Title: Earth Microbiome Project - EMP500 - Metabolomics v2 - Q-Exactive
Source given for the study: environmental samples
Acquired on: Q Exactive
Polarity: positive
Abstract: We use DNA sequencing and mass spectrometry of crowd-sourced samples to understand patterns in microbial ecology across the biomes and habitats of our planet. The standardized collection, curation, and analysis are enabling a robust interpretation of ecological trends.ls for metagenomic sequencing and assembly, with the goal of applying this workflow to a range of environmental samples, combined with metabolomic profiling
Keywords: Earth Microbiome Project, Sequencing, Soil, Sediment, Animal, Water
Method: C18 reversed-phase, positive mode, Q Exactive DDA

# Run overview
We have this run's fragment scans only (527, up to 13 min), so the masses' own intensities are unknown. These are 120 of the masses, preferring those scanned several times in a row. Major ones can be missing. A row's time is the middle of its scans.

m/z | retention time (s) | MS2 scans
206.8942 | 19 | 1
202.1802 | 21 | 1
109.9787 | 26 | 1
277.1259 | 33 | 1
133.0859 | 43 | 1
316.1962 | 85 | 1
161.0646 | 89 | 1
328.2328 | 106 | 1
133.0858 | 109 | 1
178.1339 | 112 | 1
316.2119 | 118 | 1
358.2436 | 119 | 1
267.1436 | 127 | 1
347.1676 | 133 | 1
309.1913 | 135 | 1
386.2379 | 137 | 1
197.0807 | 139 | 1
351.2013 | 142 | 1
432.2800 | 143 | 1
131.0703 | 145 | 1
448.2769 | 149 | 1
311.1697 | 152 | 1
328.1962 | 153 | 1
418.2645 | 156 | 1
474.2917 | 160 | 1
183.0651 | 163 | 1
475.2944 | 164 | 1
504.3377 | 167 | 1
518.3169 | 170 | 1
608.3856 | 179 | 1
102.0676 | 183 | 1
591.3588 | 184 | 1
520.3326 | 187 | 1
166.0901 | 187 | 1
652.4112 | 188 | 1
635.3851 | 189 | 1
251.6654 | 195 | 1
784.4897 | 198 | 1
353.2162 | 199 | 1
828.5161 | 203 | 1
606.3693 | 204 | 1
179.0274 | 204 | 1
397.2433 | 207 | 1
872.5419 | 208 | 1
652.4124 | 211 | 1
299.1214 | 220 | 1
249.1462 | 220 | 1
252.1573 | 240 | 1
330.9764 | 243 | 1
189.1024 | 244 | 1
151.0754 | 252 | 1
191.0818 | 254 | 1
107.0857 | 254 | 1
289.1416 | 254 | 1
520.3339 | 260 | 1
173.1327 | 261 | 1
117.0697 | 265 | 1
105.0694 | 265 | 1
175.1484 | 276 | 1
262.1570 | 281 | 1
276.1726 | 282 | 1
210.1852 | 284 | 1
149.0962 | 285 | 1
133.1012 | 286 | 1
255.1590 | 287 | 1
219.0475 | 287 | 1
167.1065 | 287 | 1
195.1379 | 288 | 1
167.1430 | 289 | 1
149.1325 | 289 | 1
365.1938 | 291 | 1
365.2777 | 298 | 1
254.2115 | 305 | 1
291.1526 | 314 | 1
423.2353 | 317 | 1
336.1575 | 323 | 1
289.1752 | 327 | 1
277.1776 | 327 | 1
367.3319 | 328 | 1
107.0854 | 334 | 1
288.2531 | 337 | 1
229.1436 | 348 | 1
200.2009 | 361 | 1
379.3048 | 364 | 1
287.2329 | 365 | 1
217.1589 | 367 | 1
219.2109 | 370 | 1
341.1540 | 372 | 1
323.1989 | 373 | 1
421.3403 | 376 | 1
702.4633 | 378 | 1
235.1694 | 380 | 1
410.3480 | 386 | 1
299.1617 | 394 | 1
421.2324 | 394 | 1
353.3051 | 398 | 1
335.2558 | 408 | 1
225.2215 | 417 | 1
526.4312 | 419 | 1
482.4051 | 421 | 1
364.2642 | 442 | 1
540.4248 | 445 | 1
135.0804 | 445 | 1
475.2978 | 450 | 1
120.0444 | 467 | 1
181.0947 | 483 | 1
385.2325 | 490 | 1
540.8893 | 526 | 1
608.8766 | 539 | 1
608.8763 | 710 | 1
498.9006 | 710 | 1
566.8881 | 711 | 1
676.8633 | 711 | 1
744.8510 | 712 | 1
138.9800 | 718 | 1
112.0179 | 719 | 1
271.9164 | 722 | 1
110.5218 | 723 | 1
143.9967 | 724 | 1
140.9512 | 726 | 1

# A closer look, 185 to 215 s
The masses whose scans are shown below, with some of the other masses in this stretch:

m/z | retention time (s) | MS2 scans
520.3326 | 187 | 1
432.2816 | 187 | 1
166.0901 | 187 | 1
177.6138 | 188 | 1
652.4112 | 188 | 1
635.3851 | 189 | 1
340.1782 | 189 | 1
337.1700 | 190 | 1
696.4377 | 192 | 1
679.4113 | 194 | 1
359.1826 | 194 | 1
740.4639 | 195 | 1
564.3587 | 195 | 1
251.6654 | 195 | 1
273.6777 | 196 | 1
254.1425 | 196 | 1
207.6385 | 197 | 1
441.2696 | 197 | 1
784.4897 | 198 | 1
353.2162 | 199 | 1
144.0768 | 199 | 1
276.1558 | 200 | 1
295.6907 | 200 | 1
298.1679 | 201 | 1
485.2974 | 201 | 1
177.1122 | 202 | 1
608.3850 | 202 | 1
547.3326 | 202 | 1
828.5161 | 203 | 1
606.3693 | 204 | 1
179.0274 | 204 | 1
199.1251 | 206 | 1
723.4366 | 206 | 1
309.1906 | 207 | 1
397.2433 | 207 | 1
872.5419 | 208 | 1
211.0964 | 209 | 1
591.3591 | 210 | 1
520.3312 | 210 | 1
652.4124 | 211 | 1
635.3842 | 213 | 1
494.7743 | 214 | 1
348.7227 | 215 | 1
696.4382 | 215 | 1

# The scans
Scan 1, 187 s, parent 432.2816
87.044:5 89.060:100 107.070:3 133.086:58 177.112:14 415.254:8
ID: Likely Nonaethylene glycol, OCCOCCOCCOCCOCCOCCOCCOCCOCCO (C18H38O10, [M+NH4]+). (p = 0.88).
Structure candidates for C18H38O10 [M+NH4]+, most likely first: Nonaethylene glycol, OCCOCCOCCOCCOCCOCCOCCOCCOCCO 0.88 | other 0.12
Peak assignments: m/z 87.044 C4H7O2+ | m/z 89.060 C4H9O2+ from *CCOCCO | m/z 133.086 C6H13O3+ from *CCOCCOCCO | m/z 177.112 C8H17O4+ from *CCOCCOCCOCCO | m/z 415.254 C18H39O10+

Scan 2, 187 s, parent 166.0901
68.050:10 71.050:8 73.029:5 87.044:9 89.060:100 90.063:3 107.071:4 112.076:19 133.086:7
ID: Tentative formulas, best first: C6H16NO2S+, score 0.34. Fragments with one fitting formula: 89.060 C4H9O2+. Often a marker: 89.060 (polyethylene glycol unit); isomers are possible.

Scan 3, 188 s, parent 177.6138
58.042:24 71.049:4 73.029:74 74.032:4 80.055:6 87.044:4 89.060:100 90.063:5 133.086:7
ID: Unassigned.

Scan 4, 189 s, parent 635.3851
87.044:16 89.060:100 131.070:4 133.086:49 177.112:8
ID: Likely HO-PEG14-OH, OCCOCCOCCOCCOCCOCCOCCOCCOCCOCCOCCOCCOCCOCCO (C28H58O15, [M+H]+). (p = 0.83). Class: Organooxygen compounds.
Structure candidates for C28H58O15 [M+H]+, most likely first: HO-PEG14-OH, OCCOCCOCCOCCOCCOCCOCCOCCOCCOCCOCCOCCOCCOCCO 0.83 | other 0.17
Peak assignments: m/z 87.044 C4H7O2+ | m/z 89.060 C4H9O2+ from *CCOCCO | m/z 133.086 C6H13O3+ from *CCOCCOCCO | m/z 177.112 C8H17O4+ from *CCOCCOCCOCCO

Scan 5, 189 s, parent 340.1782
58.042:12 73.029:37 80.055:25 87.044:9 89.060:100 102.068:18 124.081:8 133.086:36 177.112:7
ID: Fragments with one fitting formula: 133.086 C6H13O3+, 89.060 C4H9O2+, 87.044 C4H7O2+, 73.029 C3H5O2+. Often a marker: 133.086 (polyethylene glycol unit), 89.060 (polyethylene glycol unit); isomers are possible.

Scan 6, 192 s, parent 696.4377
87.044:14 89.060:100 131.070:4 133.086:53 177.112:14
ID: Likely HO-PEG15-OH, OCCOCCOCCOCCOCCOCCOCCOCCOCCOCCOCCOCCOCCOCCOCCO (C30H62O16, [M+NH4]+). (p = 0.89). Class: Organooxygen compounds.
Structure candidates for C30H62O16 [M+NH4]+, most likely first: HO-PEG15-OH, OCCOCCOCCOCCOCCOCCOCCOCCOCCOCCOCCOCCOCCOCCOCCO 0.89 | other 0.11
Peak assignments: m/z 87.044 C4H7O2+ | m/z 89.060 C4H9O2+ from *CCOCCO | m/z 133.086 C6H13O3+ from *CCOCCOCCO | m/z 177.112 C8H17O4+ from *CCOCCOCCOCCO

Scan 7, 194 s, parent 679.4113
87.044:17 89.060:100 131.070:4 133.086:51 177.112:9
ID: Elutes with scan 6, and the two masses fit one molecule, C30H62O16, as [M+NH4]+ there and [M+H]+ here. Likely HO-PEG15-OH, OCCOCCOCCOCCOCCOCCOCCOCCOCCOCCOCCOCCOCCOCCOCCO (C30H62O16, [M+H]+). (p = 0.86).
Structure candidates for C30H62O16 [M+H]+, most likely first: HO-PEG15-OH, OCCOCCOCCOCCOCCOCCOCCOCCOCCOCCOCCOCCOCCOCCOCCO 0.86 | other 0.14
Peak assignments: m/z 87.044 C4H7O2+ | m/z 89.060 C4H9O2+ from *CCOCCO | m/z 131.070 C6H11O3+ | m/z 133.086 C6H13O3+ from *CCOCCOCCO | m/z 177.112 C8H17O4+ from *CCOCCOCCOCCO

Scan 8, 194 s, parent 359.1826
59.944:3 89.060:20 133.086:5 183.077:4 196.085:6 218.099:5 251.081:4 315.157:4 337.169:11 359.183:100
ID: Fragments with one fitting formula: 133.086 C6H13O3+, 89.060 C4H9O2+. Often a marker: 133.086 (polyethylene glycol unit), 89.060 (polyethylene glycol unit); isomers are possible.

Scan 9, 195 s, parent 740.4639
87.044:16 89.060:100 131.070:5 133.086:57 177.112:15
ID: Likely HO-PEG16-OH, OCCOCCOCCOCCOCCOCCOCCOCCOCCOCCOCCOCCOCCOCCOCCOCCO (C32H66O17, [M+NH4]+). (p = 0.84).
Structure candidates for C32H66O17 [M+NH4]+, most likely first: HO-PEG16-OH, OCCOCCOCCOCCOCCOCCOCCOCCOCCOCCOCCOCCOCCOCCOCCOCCO 0.84 | other 0.16
Peak assignments: m/z 87.044 C4H7O2+ | m/z 89.060 C4H9O2+ from *CCOCCO | m/z 131.070 C6H11O3+ | m/z 133.086 C6H13O3+ from *CCOCCOCCO | m/z 177.112 C8H17O4+ from *CCOCCOCCOCCO

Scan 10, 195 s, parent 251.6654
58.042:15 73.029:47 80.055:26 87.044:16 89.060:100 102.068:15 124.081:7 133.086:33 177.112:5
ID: Unassigned.

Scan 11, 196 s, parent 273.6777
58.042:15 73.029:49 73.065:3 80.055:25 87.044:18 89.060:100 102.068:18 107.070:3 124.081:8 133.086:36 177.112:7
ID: Fragments with one fitting formula: 73.029 C3H5O2+.

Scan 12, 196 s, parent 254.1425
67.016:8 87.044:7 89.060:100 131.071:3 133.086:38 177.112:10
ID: Tentative formulas, best first: C10H24NO4S+, score 0.35. Fragments with one fitting formula: 133.086 C6H13O3+, 89.060 C4H9O2+. Often a marker: 133.086 (polyethylene glycol unit), 89.060 (polyethylene glycol unit); isomers are possible.

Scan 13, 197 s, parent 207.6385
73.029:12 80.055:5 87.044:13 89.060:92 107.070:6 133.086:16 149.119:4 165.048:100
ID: No confident match or formula.

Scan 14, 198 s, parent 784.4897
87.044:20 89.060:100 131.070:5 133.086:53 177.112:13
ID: Likely HO-PEG17-OH, OCCOCCOCCOCCOCCOCCOCCOCCOCCOCCOCCOCCOCCOCCOCCOCCOCCO (C34H70O18, [M+NH4]+). (p = 0.87).
Structure candidates for C34H70O18 [M+NH4]+, most likely first: HO-PEG17-OH, OCCOCCOCCOCCOCCOCCOCCOCCOCCOCCOCCOCCOCCOCCOCCOCCOCCO 0.87 | other 0.13
Peak assignments: m/z 87.044 C4H7O2+ | m/z 89.060 C4H9O2+ from *CCOCCO | m/z 131.070 C6H11O3+ | m/z 133.086 C6H13O3+ from *CCOCCOCCO | m/z 177.112 C8H17O4+ from *CCOCCOCCOCCO

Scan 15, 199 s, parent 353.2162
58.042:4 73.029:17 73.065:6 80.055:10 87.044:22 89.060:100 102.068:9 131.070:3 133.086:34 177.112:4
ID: Ion formula C16H33O8+; adduct and structure open. (p = 1.00).
Structure candidates, most likely first: Octaethylene glycol, OCCOCCOCCOCCOCCOCCOCCOCCO as [M+H-H2O]+ 0.40 | 1,4,7,10,13,16,19,22-octaoxacyclotetracosane, C1COCCOCCOCCOCCOCCOCCOCCO1 as [M+H]+ 0.39 | other 0.21
Peak assignments: m/z 73.029 C3H5O2+ | m/z 73.065 C4H9O+ | m/z 87.044 C4H7O2+ | m/z 89.060 C4H9O2+ | m/z 133.086 C6H13O3+ | m/z 177.112 C8H17O4+

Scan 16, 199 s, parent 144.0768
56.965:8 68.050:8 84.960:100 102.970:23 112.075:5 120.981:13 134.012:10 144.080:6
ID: Ion formula C5H10N3O2+; adduct and structure open. A better scan would help confirm this. Much of the strong signal is not assigned to this ion.

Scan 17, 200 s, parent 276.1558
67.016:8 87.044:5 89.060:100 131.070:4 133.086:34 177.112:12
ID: Fragments with one fitting formula: 133.086 C6H13O3+, 89.060 C4H9O2+. Often a marker: 133.086 (polyethylene glycol unit), 89.060 (polyethylene glycol unit); isomers are possible.

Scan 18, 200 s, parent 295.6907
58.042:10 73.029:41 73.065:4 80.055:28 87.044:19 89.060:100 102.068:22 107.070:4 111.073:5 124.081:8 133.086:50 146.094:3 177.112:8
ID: Fragments with one fitting formula: 89.060 C4H9O2+, 87.044 C4H7O2+, 73.029 C3H5O2+. Often a marker: 89.060 (polyethylene glycol unit); isomers are possible.

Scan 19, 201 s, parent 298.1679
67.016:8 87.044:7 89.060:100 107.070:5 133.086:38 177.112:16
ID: Tentative formulas, best first: C12H28NO5S+, score 0.70. The first would be C12H27NO5S as [M+H]+. If C12H28NO5S+: fragment formulas: 177.112 C8H17O4+, 133.086 C6H13O3+, 107.070 C4H11O3+, 89.060 C4H9O2+, 87.044 C4H7O2+.

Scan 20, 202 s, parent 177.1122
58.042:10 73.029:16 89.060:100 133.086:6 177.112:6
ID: Ion formula C8H17O4+; adduct and structure open. (p = 1.00).
Peak assignments: m/z 73.029 C3H5O2+ | m/z 89.060 C4H9O2+ | m/z 133.086 C6H13O3+ | m/z 177.112 precursor

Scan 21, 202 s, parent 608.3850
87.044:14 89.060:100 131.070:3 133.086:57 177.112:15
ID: C26H54O14, [M+NH4]+: HO-PEG13-OH or an isomer (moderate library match). O(CCOCCO)CCOCCOCCOCCOCCOCCOCCOCCOCCOCCOCCO.
Peak assignments: m/z 87.044 C4H7O2+ | m/z 89.060 C4H9O2+ | m/z 133.086 C6H13O3+ | m/z 177.112 C8H17O4+

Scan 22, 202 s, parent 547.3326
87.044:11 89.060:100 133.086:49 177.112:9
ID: Likely dodecaethylene glycol, OCCOCCOCCOCCOCCOCCOCCOCCOCCOCCOCCOCCO (C24H50O13, [M+H]+). (p = 0.84).
Structure candidates for C24H50O13 [M+H]+, most likely first: dodecaethylene glycol, OCCOCCOCCOCCOCCOCCOCCOCCOCCOCCOCCOCCO 0.84 | other 0.16
Peak assignments: m/z 87.044 C4H7O2+ | m/z 89.060 C4H9O2+ from *CCOCCO | m/z 133.086 C6H13O3+ from *CCOCCOCCO | m/z 177.112 C8H17O4+ from *CCOCCOCCOCCO

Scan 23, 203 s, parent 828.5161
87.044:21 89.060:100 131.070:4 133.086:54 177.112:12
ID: Likely OCCOCCOCCOCCOCCOCCOCCOCCOCCOCCOCCOCCOCCOCCOCCOCCOCCOCCO (C36H74O19, [M+NH4]+). (p = 0.70).
Structure candidates for C36H74O19 [M+NH4]+, most likely first: OCCOCCOCCOCCOCCOCCOCCOCCOCCOCCOCCOCCOCCOCCOCCOCCOCCOCCO 0.70 | other 0.30
Peak assignments: m/z 87.044 C4H7O2+ | m/z 89.060 C4H9O2+ from *CCOCCO | m/z 133.086 C6H13O3+ from *CCOCCOCCO | m/z 177.112 C8H17O4+ from *CCOCCOCCOCCO

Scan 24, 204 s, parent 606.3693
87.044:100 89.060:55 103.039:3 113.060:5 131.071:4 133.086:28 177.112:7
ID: Ion C26H56NO14+, likely [M+NH4]+ of C26H52O14; structure open. (p = 0.99).
Structure candidates for C26H52O14 [M+NH4]+, most likely first: CC(=O)OCCOCCOCCOCCOCCOCCOCCOCCOCCOCCOCCOCCO (in silico) 0.23 | other 0.77
Peak assignments: m/z 87.044 C4H7O2+ | m/z 89.060 C4H9O2+ | m/z 113.060 C6H9O2+ | m/z 133.086 C6H13O3+ | m/z 177.112 C8H17O4+

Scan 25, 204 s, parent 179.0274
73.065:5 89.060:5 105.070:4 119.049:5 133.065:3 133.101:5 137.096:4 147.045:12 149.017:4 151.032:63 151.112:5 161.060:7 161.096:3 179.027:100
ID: Ion C8H7N2OS+, likely [M+H]+ of C8H6N2OS; structure open. (p = 0.70).
Peak assignments: m/z 119.049 C8H7O+ | m/z 149.017 C7H5N2S+ | m/z 151.032 C7H7N2S+ | m/z 179.027 precursor

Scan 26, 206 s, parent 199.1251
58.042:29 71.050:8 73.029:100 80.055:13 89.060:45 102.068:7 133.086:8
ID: Unassigned.

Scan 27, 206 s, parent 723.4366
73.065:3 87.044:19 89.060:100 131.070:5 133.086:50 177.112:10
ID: [M+H]+ of C32H66O17: HO-PEG16-OH, OCCOCCOCCOCCOCCOCCOCCOCCOCCOCCOCCOCCOCCOCCOCCOCCO. (p = 0.95).
Structure candidates for C32H66O17 [M+H]+, most likely first: HO-PEG16-OH, OCCOCCOCCOCCOCCOCCOCCOCCOCCOCCOCCOCCOCCOCCOCCOCCO 0.95 | other 0.05
Peak assignments: m/z 87.044 C4H7O2+ | m/z 89.060 C4H9O2+ from *CCOCCO | m/z 131.070 C6H11O3+ | m/z 133.086 C6H13O3+ from *CCOCCOCCO | m/z 177.112 C8H17O4+ from *CCOCCOCCOCCO

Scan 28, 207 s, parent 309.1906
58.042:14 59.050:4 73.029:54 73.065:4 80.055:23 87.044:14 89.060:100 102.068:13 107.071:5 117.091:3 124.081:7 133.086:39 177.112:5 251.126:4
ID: Ion formula C14H29O7+; adduct and structure open. (p = 0.96).
Peak assignments: m/z 73.029 C3H5O2+ | m/z 73.065 C4H9O+ | m/z 87.044 C4H7O2+ | m/z 89.060 C4H9O2+ | m/z 107.071 C4H11O3+ | m/z 133.086 C6H13O3+ | m/z 177.112 C8H17O4+

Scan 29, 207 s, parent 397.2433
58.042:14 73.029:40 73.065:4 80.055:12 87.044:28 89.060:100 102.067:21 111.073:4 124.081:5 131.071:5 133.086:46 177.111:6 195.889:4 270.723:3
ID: Best ion formula, uncertain: C19H33N4O5+. A better scan would help confirm this. (p = 0.61).
Peak assignments: m/z 73.029 C3H5O2+ | m/z 73.065 C4H9O+ | m/z 87.044 C4H7O2+ | m/z 131.071 C6H11O3+

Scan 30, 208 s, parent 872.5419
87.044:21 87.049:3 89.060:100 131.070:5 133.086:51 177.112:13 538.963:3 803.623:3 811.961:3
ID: Likely OCCOCCOCCOCCOCCOCCOCCOCCOCCOCCOCCOCCOCCOCCOCCOCCOCCOCCOCCO (C38H78O20, [M+NH4]+). (p = 0.72).
Structure candidates for C38H78O20 [M+NH4]+, most likely first: OCCOCCOCCOCCOCCOCCOCCOCCOCCOCCOCCOCCOCCOCCOCCOCCOCCOCCOCCO 0.72 | other 0.28
Peak assignments: m/z 87.044 C4H7O2+ | m/z 89.060 C4H9O2+ from *CCOCCO | m/z 131.070 C6H11O3+ | m/z 133.086 C6H13O3+ from *CCOCCOCCO | m/z 177.112 C8H17O4+ from *CCOCCOCCOCCO

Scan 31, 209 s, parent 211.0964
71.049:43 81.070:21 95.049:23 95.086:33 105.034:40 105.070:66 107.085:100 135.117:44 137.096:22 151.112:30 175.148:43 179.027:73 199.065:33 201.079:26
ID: Ion formula C11H15O4+; adduct and structure open. (p = 0.96).
Structure candidates for C11H14O4 [M+H]+, most likely first: COC(=O)C1C2CC3C(OC(=O)C31)C2C 0.13 | COC(=O)C1C2CC3OC(=O)C1(C)C3C2 0.12 | other 0.75
Peak assignments: m/z 71.049 C4H7O+ | m/z 81.070 C6H9+ | m/z 95.049 C6H7O+ | m/z 95.086 C7H11+ | m/z 105.034 C7H5O+ | m/z 105.070 C8H9+ | m/z 107.085 C8H11+ | m/z 137.096 C9H13O+

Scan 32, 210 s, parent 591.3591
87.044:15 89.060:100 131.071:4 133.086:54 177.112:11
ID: Putatively HO-PEG13-OH (C26H54O14, [M+H]+): C(COCCOCCOCCO)OCCOCCOCCOCCOCCOCCOCCOCCOCCO A positional isomer or stereoisomer could give the same spectrum.
Peak assignments: m/z 87.044 C4H7O2+ | m/z 89.060 C4H9O2+ from *CCOCCO | m/z 131.071 C6H11O3+ | m/z 133.086 C6H13O3+ from *CCOCCOCCO | m/z 177.112 C8H17O4+ from *CCOCCOCCOCCO

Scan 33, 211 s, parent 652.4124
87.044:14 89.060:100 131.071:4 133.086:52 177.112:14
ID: C28H58O15, [M+NH4]+: HO-PEG14-OH or an isomer (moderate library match). O(CCOCCOCCO)CCOCCOCCOCCOCCOCCOCCOCCOCCOCCOCCO.
Peak assignments: m/z 87.044 C4H7O2+ | m/z 89.060 C4H9O2+ | m/z 131.071 C6H11O3+ | m/z 133.086 C6H13O3+ | m/z 177.112 C8H17O4+

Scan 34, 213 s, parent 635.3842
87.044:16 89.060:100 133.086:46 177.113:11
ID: Elutes with scan 33, and the two masses fit one molecule, C28H58O15, as [M+NH4]+ there and [M+H]+ here. Likely HO-PEG14-OH, OCCOCCOCCOCCOCCOCCOCCOCCOCCOCCOCCOCCOCCOCCO (C28H58O15, [M+H]+). (p = 0.83).
Structure candidates for C28H58O15 [M+H]+, most likely first: HO-PEG14-OH, OCCOCCOCCOCCOCCOCCOCCOCCOCCOCCOCCOCCOCCOCCO 0.83 | other 0.17
Peak assignments: m/z 87.044 C4H7O2+ | m/z 89.060 C4H9O2+ from *CCOCCO | m/z 133.086 C6H13O3+ from *CCOCCOCCO | m/z 177.113 C8H17O4+ from *CCOCCOCCOCCO

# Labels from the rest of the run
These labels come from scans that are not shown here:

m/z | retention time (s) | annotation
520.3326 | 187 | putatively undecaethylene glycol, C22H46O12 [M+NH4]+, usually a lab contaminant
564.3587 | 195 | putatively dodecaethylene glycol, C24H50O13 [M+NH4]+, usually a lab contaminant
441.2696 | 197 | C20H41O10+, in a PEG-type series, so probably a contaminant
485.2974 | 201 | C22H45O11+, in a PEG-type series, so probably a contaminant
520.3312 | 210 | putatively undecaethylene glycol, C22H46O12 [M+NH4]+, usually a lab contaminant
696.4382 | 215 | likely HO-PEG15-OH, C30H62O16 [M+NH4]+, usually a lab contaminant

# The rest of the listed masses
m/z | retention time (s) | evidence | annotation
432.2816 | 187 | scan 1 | likely Nonaethylene glycol, C18H38O10 [M+NH4]+, usually a lab contaminant
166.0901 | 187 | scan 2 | not assigned
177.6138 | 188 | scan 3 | not assigned
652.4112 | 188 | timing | probably [M+NH4]+ of the molecule that gives 635.3851 (likely HO-PEG14-OH), usually a lab contaminant
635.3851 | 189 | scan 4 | likely HO-PEG14-OH, C28H58O15 [M+H]+, usually a lab contaminant
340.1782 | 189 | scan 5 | not assigned
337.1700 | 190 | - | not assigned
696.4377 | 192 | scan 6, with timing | probably [M+NH4]+ of the molecule that gives 679.4113 (likely HO-PEG15-OH), usually a lab contaminant
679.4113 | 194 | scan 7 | likely HO-PEG15-OH, C30H62O16 [M+H]+, usually a lab contaminant
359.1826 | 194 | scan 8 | not assigned
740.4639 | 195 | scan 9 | likely HO-PEG16-OH, C32H66O17 [M+NH4]+, usually a lab contaminant
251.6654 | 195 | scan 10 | not assigned
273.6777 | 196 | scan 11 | not assigned
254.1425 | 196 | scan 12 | not assigned
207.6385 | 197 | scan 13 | not assigned
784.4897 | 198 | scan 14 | likely HO-PEG17-OH, C34H70O18 [M+NH4]+, usually a lab contaminant
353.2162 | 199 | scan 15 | C16H33O8+, in a PEG-type series, so probably a contaminant
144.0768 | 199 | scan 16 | probably C5H10N3O2+ (the spectrum may be mixed)
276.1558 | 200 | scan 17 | not assigned
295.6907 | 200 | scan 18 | not assigned
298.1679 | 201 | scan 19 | not assigned
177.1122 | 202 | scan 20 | C8H17O4+
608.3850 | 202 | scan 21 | tentatively HO-PEG13-OH or an isomer, C26H54O14 [M+NH4]+, usually a lab contaminant
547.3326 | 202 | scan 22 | likely dodecaethylene glycol, C24H50O13 [M+H]+, usually a lab contaminant
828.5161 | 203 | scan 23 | likely OCCOCCOCCOCCOCCOCCOCCOCCOCCOCCOCCOCCOCCOCCOCCOCCOCCOCCO, C36H74O19 [M+NH4]+, usually a lab contaminant
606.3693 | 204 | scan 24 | probably C26H52O14 [M+NH4]+
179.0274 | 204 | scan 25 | probably C8H6N2OS [M+H]+
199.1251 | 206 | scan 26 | not assigned
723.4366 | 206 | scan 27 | HO-PEG16-OH, C32H66O17 [M+H]+, usually a lab contaminant
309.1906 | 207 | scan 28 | C14H29O7+, in a PEG-type series, so probably a contaminant
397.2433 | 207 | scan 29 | tentatively C19H33N4O5+
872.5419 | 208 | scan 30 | likely OCCOCCOCCOCCOCCOCCOCCOCCOCCOCCOCCOCCOCCOCCOCCOCCOCCOCCOCCO, C38H78O20 [M+NH4]+, usually a lab contaminant
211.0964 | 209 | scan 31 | C11H15O4+
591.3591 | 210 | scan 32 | putatively HO-PEG13-OH, C26H54O14 [M+H]+, usually a lab contaminant
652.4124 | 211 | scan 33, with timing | probably [M+NH4]+ of the molecule that gives 635.3842 (likely HO-PEG14-OH), usually a lab contaminant
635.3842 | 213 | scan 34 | likely HO-PEG14-OH, C28H58O15 [M+H]+, usually a lab contaminant
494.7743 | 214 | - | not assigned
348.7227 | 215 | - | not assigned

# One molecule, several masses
- At 189 s, 2 masses probably come from one molecule, likely HO-PEG14-OH (C28H58O15), usually a lab contaminant: 635.3851 [M+H]+ and 652.4112 [M+NH4]+.
- At 194 s, 2 masses probably come from one molecule, likely HO-PEG15-OH (C30H62O16), usually a lab contaminant: 679.4113 [M+H]+ and 696.4377 [M+NH4]+.
- At 213 s, 2 masses probably come from one molecule, likely HO-PEG14-OH (C28H58O15), usually a lab contaminant: 635.3842 [M+H]+ and 652.4124 [M+NH4]+.